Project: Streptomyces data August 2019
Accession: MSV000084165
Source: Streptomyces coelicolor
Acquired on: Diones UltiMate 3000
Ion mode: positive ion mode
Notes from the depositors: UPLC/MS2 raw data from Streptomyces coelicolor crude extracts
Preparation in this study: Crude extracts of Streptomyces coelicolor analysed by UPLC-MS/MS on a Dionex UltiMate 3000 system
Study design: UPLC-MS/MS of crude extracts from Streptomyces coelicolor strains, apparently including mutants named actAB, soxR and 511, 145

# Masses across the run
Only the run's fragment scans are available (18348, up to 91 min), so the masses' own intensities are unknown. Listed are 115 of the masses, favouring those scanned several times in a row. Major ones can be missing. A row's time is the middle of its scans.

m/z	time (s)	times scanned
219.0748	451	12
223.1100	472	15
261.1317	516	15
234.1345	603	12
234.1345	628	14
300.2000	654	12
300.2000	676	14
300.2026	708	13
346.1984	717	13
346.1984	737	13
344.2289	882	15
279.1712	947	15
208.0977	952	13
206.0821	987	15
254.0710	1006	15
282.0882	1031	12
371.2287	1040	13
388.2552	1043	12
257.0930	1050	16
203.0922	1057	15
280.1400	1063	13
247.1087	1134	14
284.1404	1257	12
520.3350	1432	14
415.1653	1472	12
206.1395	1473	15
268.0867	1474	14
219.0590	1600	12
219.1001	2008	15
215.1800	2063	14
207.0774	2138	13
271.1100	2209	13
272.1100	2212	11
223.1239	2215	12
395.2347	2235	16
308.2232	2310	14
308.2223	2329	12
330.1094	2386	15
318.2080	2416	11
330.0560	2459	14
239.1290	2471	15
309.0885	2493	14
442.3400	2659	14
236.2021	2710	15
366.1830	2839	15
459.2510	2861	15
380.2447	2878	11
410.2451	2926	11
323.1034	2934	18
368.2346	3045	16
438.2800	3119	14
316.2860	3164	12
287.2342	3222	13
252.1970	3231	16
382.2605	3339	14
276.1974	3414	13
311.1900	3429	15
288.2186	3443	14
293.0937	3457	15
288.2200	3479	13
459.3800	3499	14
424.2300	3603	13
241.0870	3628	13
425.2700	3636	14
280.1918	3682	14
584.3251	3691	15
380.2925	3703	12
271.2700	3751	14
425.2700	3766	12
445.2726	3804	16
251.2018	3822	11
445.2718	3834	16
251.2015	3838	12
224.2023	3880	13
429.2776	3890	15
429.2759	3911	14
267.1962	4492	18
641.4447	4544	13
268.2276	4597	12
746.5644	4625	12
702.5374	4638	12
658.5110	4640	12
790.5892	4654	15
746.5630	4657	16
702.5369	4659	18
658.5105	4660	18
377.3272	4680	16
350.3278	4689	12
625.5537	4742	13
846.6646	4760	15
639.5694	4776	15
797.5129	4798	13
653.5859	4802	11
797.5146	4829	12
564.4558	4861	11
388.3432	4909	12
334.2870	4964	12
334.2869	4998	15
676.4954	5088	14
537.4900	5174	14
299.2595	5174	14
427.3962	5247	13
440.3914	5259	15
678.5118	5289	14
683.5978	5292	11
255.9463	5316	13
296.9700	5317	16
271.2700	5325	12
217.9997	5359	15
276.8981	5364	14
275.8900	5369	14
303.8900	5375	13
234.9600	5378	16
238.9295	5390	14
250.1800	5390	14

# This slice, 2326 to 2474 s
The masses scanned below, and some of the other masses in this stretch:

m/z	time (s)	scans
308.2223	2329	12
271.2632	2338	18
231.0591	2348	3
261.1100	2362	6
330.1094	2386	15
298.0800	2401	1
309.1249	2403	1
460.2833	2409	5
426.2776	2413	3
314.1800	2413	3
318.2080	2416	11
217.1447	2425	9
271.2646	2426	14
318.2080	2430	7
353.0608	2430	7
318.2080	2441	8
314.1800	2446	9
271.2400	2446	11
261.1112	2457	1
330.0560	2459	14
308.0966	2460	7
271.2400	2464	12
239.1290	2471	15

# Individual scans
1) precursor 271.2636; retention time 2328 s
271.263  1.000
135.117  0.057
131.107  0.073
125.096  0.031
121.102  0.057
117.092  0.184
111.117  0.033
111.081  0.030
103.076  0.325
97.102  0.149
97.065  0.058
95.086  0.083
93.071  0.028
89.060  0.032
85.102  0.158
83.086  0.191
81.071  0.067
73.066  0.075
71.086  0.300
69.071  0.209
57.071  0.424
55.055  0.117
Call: C17H35O2+; most likely C17H34O2 as [M+H]+. No structure assigned. Likely class: Fatty Acyls.
Peak formulas, by exact mass:
- m/z 55.055 C4H7+
- m/z 57.071 C4H9+
- m/z 69.071 C5H9+
- m/z 71.086 C5H11+
- m/z 73.066 C4H9O+
- m/z 81.071 C6H9+
- m/z 83.086 C6H11+
- m/z 85.102 C6H13+
- m/z 93.071 C7H9+
- m/z 95.086 C7H11+
- m/z 97.065 C6H9O+
- m/z 97.102 C7H13+
- m/z 103.076 C5H11O2+
- m/z 111.081 C7H11O+
- m/z 111.117 C8H15+
- m/z 117.092 C6H13O2+
- m/z 121.102 C9H13+
- m/z 125.096 C8H13O+
- m/z 131.107 C7H15O2+
- m/z 135.117 C10H15+
- m/z 271.263 precursor
Candidates for C17H34O2 [M+H]+, with the chance of each:
- Methyl hexadecanoate, CCCCCCCCCCCCCCCC(=O)OC (0.38)
- other (0.62)

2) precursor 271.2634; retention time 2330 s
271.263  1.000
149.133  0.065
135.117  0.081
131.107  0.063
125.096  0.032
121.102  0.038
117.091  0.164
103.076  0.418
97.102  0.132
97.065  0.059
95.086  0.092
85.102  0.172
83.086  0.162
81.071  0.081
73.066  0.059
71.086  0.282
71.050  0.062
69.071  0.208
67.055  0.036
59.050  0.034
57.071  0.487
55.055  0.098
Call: C17H35O2+; most likely C17H34O2 as [M+H]+. No structure assigned.
Peak formulas, by exact mass:
- m/z 55.055 C4H7+
- m/z 57.071 C4H9+
- m/z 59.050 C3H7O+
- m/z 67.055 C5H7+
- m/z 69.071 C5H9+
- m/z 71.050 C4H7O+
- m/z 71.086 C5H11+
- m/z 73.066 C4H9O+
- m/z 81.071 C6H9+
- m/z 83.086 C6H11+
- m/z 85.102 C6H13+
- m/z 95.086 C7H11+
- m/z 97.065 C6H9O+
- m/z 97.102 C7H13+
- m/z 103.076 C5H11O2+
- m/z 117.091 C6H13O2+
- m/z 121.102 C9H13+
- m/z 125.096 C8H13O+
- m/z 131.107 C7H15O2+
- m/z 135.117 C10H15+
- m/z 149.133 C11H17+
- m/z 271.263 precursor
Candidates for C17H34O2 [M+H]+, with the chance of each:
- Methyl hexadecanoate, CCCCCCCCCCCCCCCC(=O)OC (0.38)
- other (0.62)

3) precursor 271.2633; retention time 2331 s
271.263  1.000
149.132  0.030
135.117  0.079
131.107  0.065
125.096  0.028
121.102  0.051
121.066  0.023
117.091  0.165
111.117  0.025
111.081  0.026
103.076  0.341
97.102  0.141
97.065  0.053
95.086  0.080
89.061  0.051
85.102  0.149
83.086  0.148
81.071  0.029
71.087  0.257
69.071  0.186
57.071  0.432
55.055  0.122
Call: C17H35O2+; most likely C17H34O2 as [M+H]+. No structure assigned.
Peak formulas, by exact mass:
- m/z 55.055 C4H7+
- m/z 57.071 C4H9+
- m/z 69.071 C5H9+
- m/z 71.087 C5H11+
- m/z 81.071 C6H9+
- m/z 83.086 C6H11+
- m/z 85.102 C6H13+
- m/z 95.086 C7H11+
- m/z 97.065 C6H9O+
- m/z 97.102 C7H13+
- m/z 103.076 C5H11O2+
- m/z 111.081 C7H11O+
- m/z 111.117 C8H15+
- m/z 117.091 C6H13O2+
- m/z 121.102 C9H13+
- m/z 125.096 C8H13O+
- m/z 131.107 C7H15O2+
- m/z 135.117 C10H15+
- m/z 149.132 C11H17+
- m/z 271.263 precursor
Candidates for C17H34O2 [M+H]+, with the chance of each:
- Methyl hexadecanoate, CCCCCCCCCCCCCCCC(=O)OC (0.38)
- other (0.62)

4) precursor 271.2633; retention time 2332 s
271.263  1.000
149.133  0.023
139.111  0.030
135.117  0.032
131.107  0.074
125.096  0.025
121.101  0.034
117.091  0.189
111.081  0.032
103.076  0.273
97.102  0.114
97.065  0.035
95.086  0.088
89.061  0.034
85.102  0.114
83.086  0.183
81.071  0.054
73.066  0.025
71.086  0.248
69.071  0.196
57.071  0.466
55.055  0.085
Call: C17H35O2+; most likely C17H34O2 as [M+H]+. No structure assigned.
Peak formulas, by exact mass:
- m/z 55.055 C4H7+
- m/z 57.071 C4H9+
- m/z 69.071 C5H9+
- m/z 71.086 C5H11+
- m/z 73.066 C4H9O+
- m/z 81.071 C6H9+
- m/z 83.086 C6H11+
- m/z 85.102 C6H13+
- m/z 95.086 C7H11+
- m/z 97.065 C6H9O+
- m/z 97.102 C7H13+
- m/z 103.076 C5H11O2+
- m/z 111.081 C7H11O+
- m/z 117.091 C6H13O2+
- m/z 121.101 C9H13+
- m/z 125.096 C8H13O+
- m/z 131.107 C7H15O2+
- m/z 135.117 C10H15+
- m/z 149.133 C11H17+
- m/z 271.263 precursor
Candidates for C17H34O2 [M+H]+, with the chance of each:
- Methyl hexadecanoate, CCCCCCCCCCCCCCCC(=O)OC (0.38)
- other (0.62)

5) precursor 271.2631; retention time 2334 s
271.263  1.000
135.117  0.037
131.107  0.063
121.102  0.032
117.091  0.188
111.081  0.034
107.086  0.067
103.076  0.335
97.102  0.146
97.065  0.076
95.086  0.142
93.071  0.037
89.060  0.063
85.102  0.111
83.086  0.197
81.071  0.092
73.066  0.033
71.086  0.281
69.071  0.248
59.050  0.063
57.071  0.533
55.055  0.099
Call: C17H35O2+; most likely C17H34O2 as [M+H]+. No structure assigned.
Peak formulas, by exact mass:
- m/z 55.055 C4H7+
- m/z 57.071 C4H9+
- m/z 59.050 C3H7O+
- m/z 69.071 C5H9+
- m/z 71.086 C5H11+
- m/z 73.066 C4H9O+
- m/z 81.071 C6H9+
- m/z 83.086 C6H11+
- m/z 85.102 C6H13+
- m/z 93.071 C7H9+
- m/z 95.086 C7H11+
- m/z 97.065 C6H9O+
- m/z 97.102 C7H13+
- m/z 103.076 C5H11O2+
- m/z 107.086 C8H11+
- m/z 111.081 C7H11O+
- m/z 117.091 C6H13O2+
- m/z 121.102 C9H13+
- m/z 131.107 C7H15O2+
- m/z 135.117 C10H15+
- m/z 271.263 precursor
Candidates for C17H34O2 [M+H]+, with the chance of each:
- Methyl hexadecanoate, CCCCCCCCCCCCCCCC(=O)OC (0.38)
- other (0.62)

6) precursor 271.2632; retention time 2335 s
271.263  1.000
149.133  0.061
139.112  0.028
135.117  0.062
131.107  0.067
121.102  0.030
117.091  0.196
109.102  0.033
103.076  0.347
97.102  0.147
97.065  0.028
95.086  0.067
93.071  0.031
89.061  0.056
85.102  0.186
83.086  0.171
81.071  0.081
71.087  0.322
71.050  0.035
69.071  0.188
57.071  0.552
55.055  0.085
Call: C17H35O2+; most likely C17H34O2 as [M+H]+. No structure assigned.
Peak formulas, by exact mass:
- m/z 55.055 C4H7+
- m/z 57.071 C4H9+
- m/z 69.071 C5H9+
- m/z 71.050 C4H7O+
- m/z 71.087 C5H11+
- m/z 81.071 C6H9+
- m/z 83.086 C6H11+
- m/z 85.102 C6H13+
- m/z 93.071 C7H9+
- m/z 95.086 C7H11+
- m/z 97.065 C6H9O+
- m/z 97.102 C7H13+
- m/z 103.076 C5H11O2+
- m/z 109.102 C8H13+
- m/z 117.091 C6H13O2+
- m/z 121.102 C9H13+
- m/z 131.107 C7H15O2+
- m/z 135.117 C10H15+
- m/z 139.112 C9H15O+
- m/z 149.133 C11H17+
- m/z 271.263 precursor
Candidates for C17H34O2 [M+H]+, with the chance of each:
- Methyl hexadecanoate, CCCCCCCCCCCCCCCC(=O)OC (0.38)
- other (0.62)

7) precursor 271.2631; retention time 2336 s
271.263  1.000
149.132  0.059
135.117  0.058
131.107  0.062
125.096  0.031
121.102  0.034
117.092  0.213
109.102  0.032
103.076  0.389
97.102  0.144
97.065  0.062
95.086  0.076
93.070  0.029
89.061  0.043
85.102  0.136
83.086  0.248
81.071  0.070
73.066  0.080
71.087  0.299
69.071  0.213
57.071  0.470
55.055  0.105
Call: C17H35O2+; most likely C17H34O2 as [M+H]+. No structure assigned.
Peak formulas, by exact mass:
- m/z 55.055 C4H7+
- m/z 57.071 C4H9+
- m/z 69.071 C5H9+
- m/z 71.087 C5H11+
- m/z 73.066 C4H9O+
- m/z 81.071 C6H9+
- m/z 83.086 C6H11+
- m/z 85.102 C6H13+
- m/z 93.070 C7H9+
- m/z 95.086 C7H11+
- m/z 97.065 C6H9O+
- m/z 97.102 C7H13+
- m/z 103.076 C5H11O2+
- m/z 109.102 C8H13+
- m/z 117.092 C6H13O2+
- m/z 121.102 C9H13+
- m/z 125.096 C8H13O+
- m/z 131.107 C7H15O2+
- m/z 135.117 C10H15+
- m/z 149.132 C11H17+
- m/z 271.263 precursor
Candidates for C17H34O2 [M+H]+, with the chance of each:
- Methyl hexadecanoate, CCCCCCCCCCCCCCCC(=O)OC (0.38)
- other (0.62)

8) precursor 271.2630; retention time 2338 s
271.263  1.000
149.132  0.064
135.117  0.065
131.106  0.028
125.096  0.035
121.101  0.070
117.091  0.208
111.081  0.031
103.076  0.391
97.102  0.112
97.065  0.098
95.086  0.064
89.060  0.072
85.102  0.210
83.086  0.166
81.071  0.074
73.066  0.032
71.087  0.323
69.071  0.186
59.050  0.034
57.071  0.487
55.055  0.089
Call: C17H35O2+; most likely C17H34O2 as [M+H]+. No structure assigned. Likely class: Fatty Acyls.
Peak formulas, by exact mass:
- m/z 55.055 C4H7+
- m/z 57.071 C4H9+
- m/z 59.050 C3H7O+
- m/z 69.071 C5H9+
- m/z 71.087 C5H11+
- m/z 73.066 C4H9O+
- m/z 81.071 C6H9+
- m/z 83.086 C6H11+
- m/z 85.102 C6H13+
- m/z 95.086 C7H11+
- m/z 97.065 C6H9O+
- m/z 97.102 C7H13+
- m/z 103.076 C5H11O2+
- m/z 111.081 C7H11O+
- m/z 117.091 C6H13O2+
- m/z 121.101 C9H13+
- m/z 125.096 C8H13O+
- m/z 135.117 C10H15+
- m/z 271.263 precursor
Candidates for C17H34O2 [M+H]+, with the chance of each:
- Methyl hexadecanoate, CCCCCCCCCCCCCCCC(=O)OC (0.38)
- other (0.62)

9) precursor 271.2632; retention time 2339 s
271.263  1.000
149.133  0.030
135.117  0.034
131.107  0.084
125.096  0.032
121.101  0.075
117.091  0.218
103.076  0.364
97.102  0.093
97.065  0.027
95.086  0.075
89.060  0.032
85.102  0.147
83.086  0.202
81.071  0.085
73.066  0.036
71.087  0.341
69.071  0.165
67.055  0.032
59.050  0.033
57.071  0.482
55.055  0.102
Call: C17H35O2+; most likely C17H34O2 as [M+H]+. No structure assigned. Likely class: Fatty Acyls.
Peak formulas, by exact mass:
- m/z 55.055 C4H7+
- m/z 57.071 C4H9+
- m/z 59.050 C3H7O+
- m/z 67.055 C5H7+
- m/z 69.071 C5H9+
- m/z 71.087 C5H11+
- m/z 73.066 C4H9O+
- m/z 81.071 C6H9+
- m/z 83.086 C6H11+
- m/z 85.102 C6H13+
- m/z 95.086 C7H11+
- m/z 97.065 C6H9O+
- m/z 97.102 C7H13+
- m/z 103.076 C5H11O2+
- m/z 117.091 C6H13O2+
- m/z 121.101 C9H13+
- m/z 125.096 C8H13O+
- m/z 131.107 C7H15O2+
- m/z 135.117 C10H15+
- m/z 149.133 C11H17+
- m/z 271.263 precursor
Candidates for C17H34O2 [M+H]+, with the chance of each:
- Methyl hexadecanoate, CCCCCCCCCCCCCCCC(=O)OC (0.38)
- other (0.62)

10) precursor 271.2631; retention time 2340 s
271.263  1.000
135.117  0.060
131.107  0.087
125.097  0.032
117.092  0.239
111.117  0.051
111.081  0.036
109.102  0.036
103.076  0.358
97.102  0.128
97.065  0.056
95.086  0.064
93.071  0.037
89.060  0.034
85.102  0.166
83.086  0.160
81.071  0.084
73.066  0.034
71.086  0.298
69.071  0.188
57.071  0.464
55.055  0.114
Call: C17H35O2+; most likely C17H34O2 as [M+H]+. No structure assigned. Likely class: Fatty Acyls.
Peak formulas, by exact mass:
- m/z 55.055 C4H7+
- m/z 57.071 C4H9+
- m/z 69.071 C5H9+
- m/z 71.086 C5H11+
- m/z 73.066 C4H9O+
- m/z 81.071 C6H9+
- m/z 83.086 C6H11+
- m/z 85.102 C6H13+
- m/z 93.071 C7H9+
- m/z 95.086 C7H11+
- m/z 97.065 C6H9O+
- m/z 97.102 C7H13+
- m/z 103.076 C5H11O2+
- m/z 109.102 C8H13+
- m/z 111.081 C7H11O+
- m/z 111.117 C8H15+
- m/z 117.092 C6H13O2+
- m/z 125.097 C8H13O+
- m/z 131.107 C7H15O2+
- m/z 135.117 C10H15+
- m/z 271.263 precursor
Candidates for C17H34O2 [M+H]+, with the chance of each:
- Methyl hexadecanoate, CCCCCCCCCCCCCCCC(=O)OC (0.38)
- other (0.62)

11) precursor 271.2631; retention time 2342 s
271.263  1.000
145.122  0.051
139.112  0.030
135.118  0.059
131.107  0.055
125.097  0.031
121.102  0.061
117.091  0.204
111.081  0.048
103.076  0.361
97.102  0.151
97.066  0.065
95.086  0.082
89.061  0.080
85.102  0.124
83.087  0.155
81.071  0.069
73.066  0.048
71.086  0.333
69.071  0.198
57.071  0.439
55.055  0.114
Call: C17H35O2+; most likely C17H34O2 as [M+H]+. No structure assigned.
Peak formulas, by exact mass:
- m/z 55.055 C4H7+
- m/z 57.071 C4H9+
- m/z 69.071 C5H9+
- m/z 71.086 C5H11+
- m/z 73.066 C4H9O+
- m/z 81.071 C6H9+
- m/z 83.087 C6H11+
- m/z 85.102 C6H13+
- m/z 95.086 C7H11+
- m/z 97.066 C6H9O+
- m/z 97.102 C7H13+
- m/z 103.076 C5H11O2+
- m/z 111.081 C7H11O+
- m/z 117.091 C6H13O2+
- m/z 121.102 C9H13+
- m/z 125.097 C8H13O+
- m/z 131.107 C7H15O2+
- m/z 135.118 C10H15+
- m/z 139.112 C9H15O+
- m/z 145.122 C8H17O2+
- m/z 271.263 precursor
Candidates for C17H34O2 [M+H]+, with the chance of each:
- Methyl hexadecanoate, CCCCCCCCCCCCCCCC(=O)OC (0.38)
- other (0.62)

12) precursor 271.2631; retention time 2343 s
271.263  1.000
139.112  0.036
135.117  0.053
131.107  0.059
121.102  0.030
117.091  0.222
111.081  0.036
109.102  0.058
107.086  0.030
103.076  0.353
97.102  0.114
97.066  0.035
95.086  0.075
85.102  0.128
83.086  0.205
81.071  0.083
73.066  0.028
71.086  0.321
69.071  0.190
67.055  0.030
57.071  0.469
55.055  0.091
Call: C17H35O2+; most likely C17H34O2 as [M+H]+. No structure assigned.
Peak formulas, by exact mass:
- m/z 55.055 C4H7+
- m/z 57.071 C4H9+
- m/z 67.055 C5H7+
- m/z 69.071 C5H9+
- m/z 71.086 C5H11+
- m/z 73.066 C4H9O+
- m/z 81.071 C6H9+
- m/z 83.086 C6H11+
- m/z 85.102 C6H13+
- m/z 95.086 C7H11+
- m/z 97.066 C6H9O+
- m/z 97.102 C7H13+
- m/z 103.076 C5H11O2+
- m/z 107.086 C8H11+
- m/z 109.102 C8H13+
- m/z 111.081 C7H11O+
- m/z 117.091 C6H13O2+
- m/z 121.102 C9H13+
- m/z 131.107 C7H15O2+
- m/z 135.117 C10H15+
- m/z 139.112 C9H15O+
- m/z 271.263 precursor
Candidates for C17H34O2 [M+H]+, with the chance of each:
- Methyl hexadecanoate, CCCCCCCCCCCCCCCC(=O)OC (0.38)
- other (0.62)

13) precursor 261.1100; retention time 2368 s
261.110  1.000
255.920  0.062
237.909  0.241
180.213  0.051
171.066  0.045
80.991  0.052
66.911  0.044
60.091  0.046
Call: Ion formula probably C13H18NaO4+. Another ion of the same compound would help confirm this.

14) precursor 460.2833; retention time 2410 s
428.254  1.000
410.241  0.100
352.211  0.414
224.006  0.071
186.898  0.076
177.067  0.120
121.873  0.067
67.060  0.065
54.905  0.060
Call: Ion formula probably C25H38N3O5+. This scan alone may not settle the call.

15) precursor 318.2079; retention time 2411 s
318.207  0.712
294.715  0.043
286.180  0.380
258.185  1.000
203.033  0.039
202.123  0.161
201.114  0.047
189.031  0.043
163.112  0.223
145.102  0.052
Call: Ion formula C19H28NO3+; adduct and structure open.

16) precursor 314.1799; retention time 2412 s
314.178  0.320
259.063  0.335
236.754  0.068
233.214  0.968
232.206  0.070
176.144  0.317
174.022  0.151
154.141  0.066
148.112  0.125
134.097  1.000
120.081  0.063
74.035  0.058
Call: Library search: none. No confident formula. Fragments with one fitting formula: 134.097 C9H12N+, 120.081 C8H10N+.

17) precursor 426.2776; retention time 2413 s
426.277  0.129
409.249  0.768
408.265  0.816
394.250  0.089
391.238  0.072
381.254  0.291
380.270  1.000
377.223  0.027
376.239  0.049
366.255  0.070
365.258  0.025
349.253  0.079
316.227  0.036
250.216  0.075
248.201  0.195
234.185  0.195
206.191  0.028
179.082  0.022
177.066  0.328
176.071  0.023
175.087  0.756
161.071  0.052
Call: Ion formula probably C25H36N3O3+. This scan alone may not settle the call.

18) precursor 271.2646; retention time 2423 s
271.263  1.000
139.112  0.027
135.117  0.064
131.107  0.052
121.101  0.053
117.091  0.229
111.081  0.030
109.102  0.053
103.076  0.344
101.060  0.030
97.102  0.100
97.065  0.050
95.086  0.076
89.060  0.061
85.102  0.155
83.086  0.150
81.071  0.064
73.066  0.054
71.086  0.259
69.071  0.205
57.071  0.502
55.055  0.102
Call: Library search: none. No confident formula. Fragments with one fitting formula: 117.091 C6H13O2+, 103.076 C5H11O2+, 101.060 C5H9O2+, 97.102 C7H13+, 89.060 C4H9O2+, 85.102 C6H13+, 83.086 C6H11+, 73.066 C4H9O+, 71.086 C5H11+, 69.071 C5H9+.

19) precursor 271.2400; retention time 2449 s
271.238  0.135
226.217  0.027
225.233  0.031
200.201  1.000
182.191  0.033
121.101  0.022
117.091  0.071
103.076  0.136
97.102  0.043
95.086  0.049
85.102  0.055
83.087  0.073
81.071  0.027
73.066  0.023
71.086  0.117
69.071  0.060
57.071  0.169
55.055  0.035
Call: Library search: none. No confident formula. Fragments with one fitting formula: 103.076 C5H11O2+, 85.102 C6H13+, 83.087 C6H11+, 71.086 C5H11+, 69.071 C5H9+.

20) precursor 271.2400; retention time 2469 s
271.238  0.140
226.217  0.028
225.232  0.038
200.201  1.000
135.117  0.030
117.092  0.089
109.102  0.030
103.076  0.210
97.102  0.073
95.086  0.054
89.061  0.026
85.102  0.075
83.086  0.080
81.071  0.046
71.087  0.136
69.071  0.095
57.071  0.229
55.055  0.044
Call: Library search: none. No confident formula. Fragments with one fitting formula: 117.092 C6H13O2+, 103.076 C5H11O2+, 97.102 C7H13+, 95.086 C7H11+, 85.102 C6H13+, 83.086 C6H11+, 71.087 C5H11+, 69.071 C5H9+.

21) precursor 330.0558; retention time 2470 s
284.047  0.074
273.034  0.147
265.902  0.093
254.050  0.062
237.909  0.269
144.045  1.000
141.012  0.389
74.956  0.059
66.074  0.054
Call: Likely Indolokine A3, O=C(O)CNC(=O)c1csc(C(=O)c2c[nH]c3ccccc23)n1 (C15H11N3O4S, [M+H]+). Likely class: Carboxylic acids and derivatives.
Peak formulas, by exact mass:
- m/z 141.012 C5H5N2OS+
- m/z 144.045 C9H6NO+ (*C(=O)c1c[nH]c2ccccc12)
- m/z 273.034 C13H9N2O3S+ (C2H3NO lost)
Candidates for C15H11N3O4S [M+H]+, with the chance of each:
- Indolokine A3, O=C(O)CNC(=O)c1csc(C(=O)c2c[nH]c3ccccc23)n1 (0.73)
- other (0.27)

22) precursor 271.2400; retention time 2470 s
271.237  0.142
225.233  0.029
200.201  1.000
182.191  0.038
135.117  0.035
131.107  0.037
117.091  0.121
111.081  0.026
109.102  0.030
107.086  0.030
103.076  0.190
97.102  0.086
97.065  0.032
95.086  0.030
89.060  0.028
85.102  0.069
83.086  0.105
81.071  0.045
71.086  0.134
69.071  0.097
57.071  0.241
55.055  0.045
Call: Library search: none. No confident formula. Fragments with one fitting formula: 117.091 C6H13O2+, 103.076 C5H11O2+, 97.102 C7H13+, 85.102 C6H13+, 83.086 C6H11+, 71.086 C5H11+, 69.071 C5H9+.

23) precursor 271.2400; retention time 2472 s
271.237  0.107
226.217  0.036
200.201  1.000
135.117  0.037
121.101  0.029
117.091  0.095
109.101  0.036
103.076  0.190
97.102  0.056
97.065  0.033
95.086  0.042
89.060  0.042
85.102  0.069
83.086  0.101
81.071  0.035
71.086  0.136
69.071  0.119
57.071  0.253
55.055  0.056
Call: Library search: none. No confident formula. Fragments with one fitting formula: 117.091 C6H13O2+, 103.076 C5H11O2+, 97.102 C7H13+, 85.102 C6H13+, 83.086 C6H11+, 71.086 C5H11+, 69.071 C5H9+.

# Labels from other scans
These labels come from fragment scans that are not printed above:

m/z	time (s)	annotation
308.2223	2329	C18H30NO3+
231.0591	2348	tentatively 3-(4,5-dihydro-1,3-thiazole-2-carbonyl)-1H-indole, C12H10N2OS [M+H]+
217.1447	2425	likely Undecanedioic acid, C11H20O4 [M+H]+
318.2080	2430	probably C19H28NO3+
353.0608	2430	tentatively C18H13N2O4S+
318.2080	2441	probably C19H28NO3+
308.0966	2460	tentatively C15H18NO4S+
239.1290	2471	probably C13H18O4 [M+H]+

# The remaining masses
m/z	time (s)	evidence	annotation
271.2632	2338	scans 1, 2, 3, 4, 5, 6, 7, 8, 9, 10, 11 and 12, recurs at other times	probably C17H34O2 [M+H]+ (perhaps background, or a peak's tail)
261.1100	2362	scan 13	tentatively C13H18NaO4+
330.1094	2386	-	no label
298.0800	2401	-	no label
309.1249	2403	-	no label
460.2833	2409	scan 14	tentatively C25H38N3O5+
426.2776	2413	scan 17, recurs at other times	tentatively C25H36N3O3+ (perhaps background, or a peak's tail)
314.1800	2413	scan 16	no label
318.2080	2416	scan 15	probably C19H28NO3+
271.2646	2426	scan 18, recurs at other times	no label (perhaps background, or a peak's tail)
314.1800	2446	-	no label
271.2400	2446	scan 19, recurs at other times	no label (perhaps background, or a peak's tail)
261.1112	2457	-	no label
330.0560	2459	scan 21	likely Indolokine A3, C15H11N3O4S [M+H]+
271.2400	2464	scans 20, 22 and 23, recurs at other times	no label (perhaps background, or a peak's tail)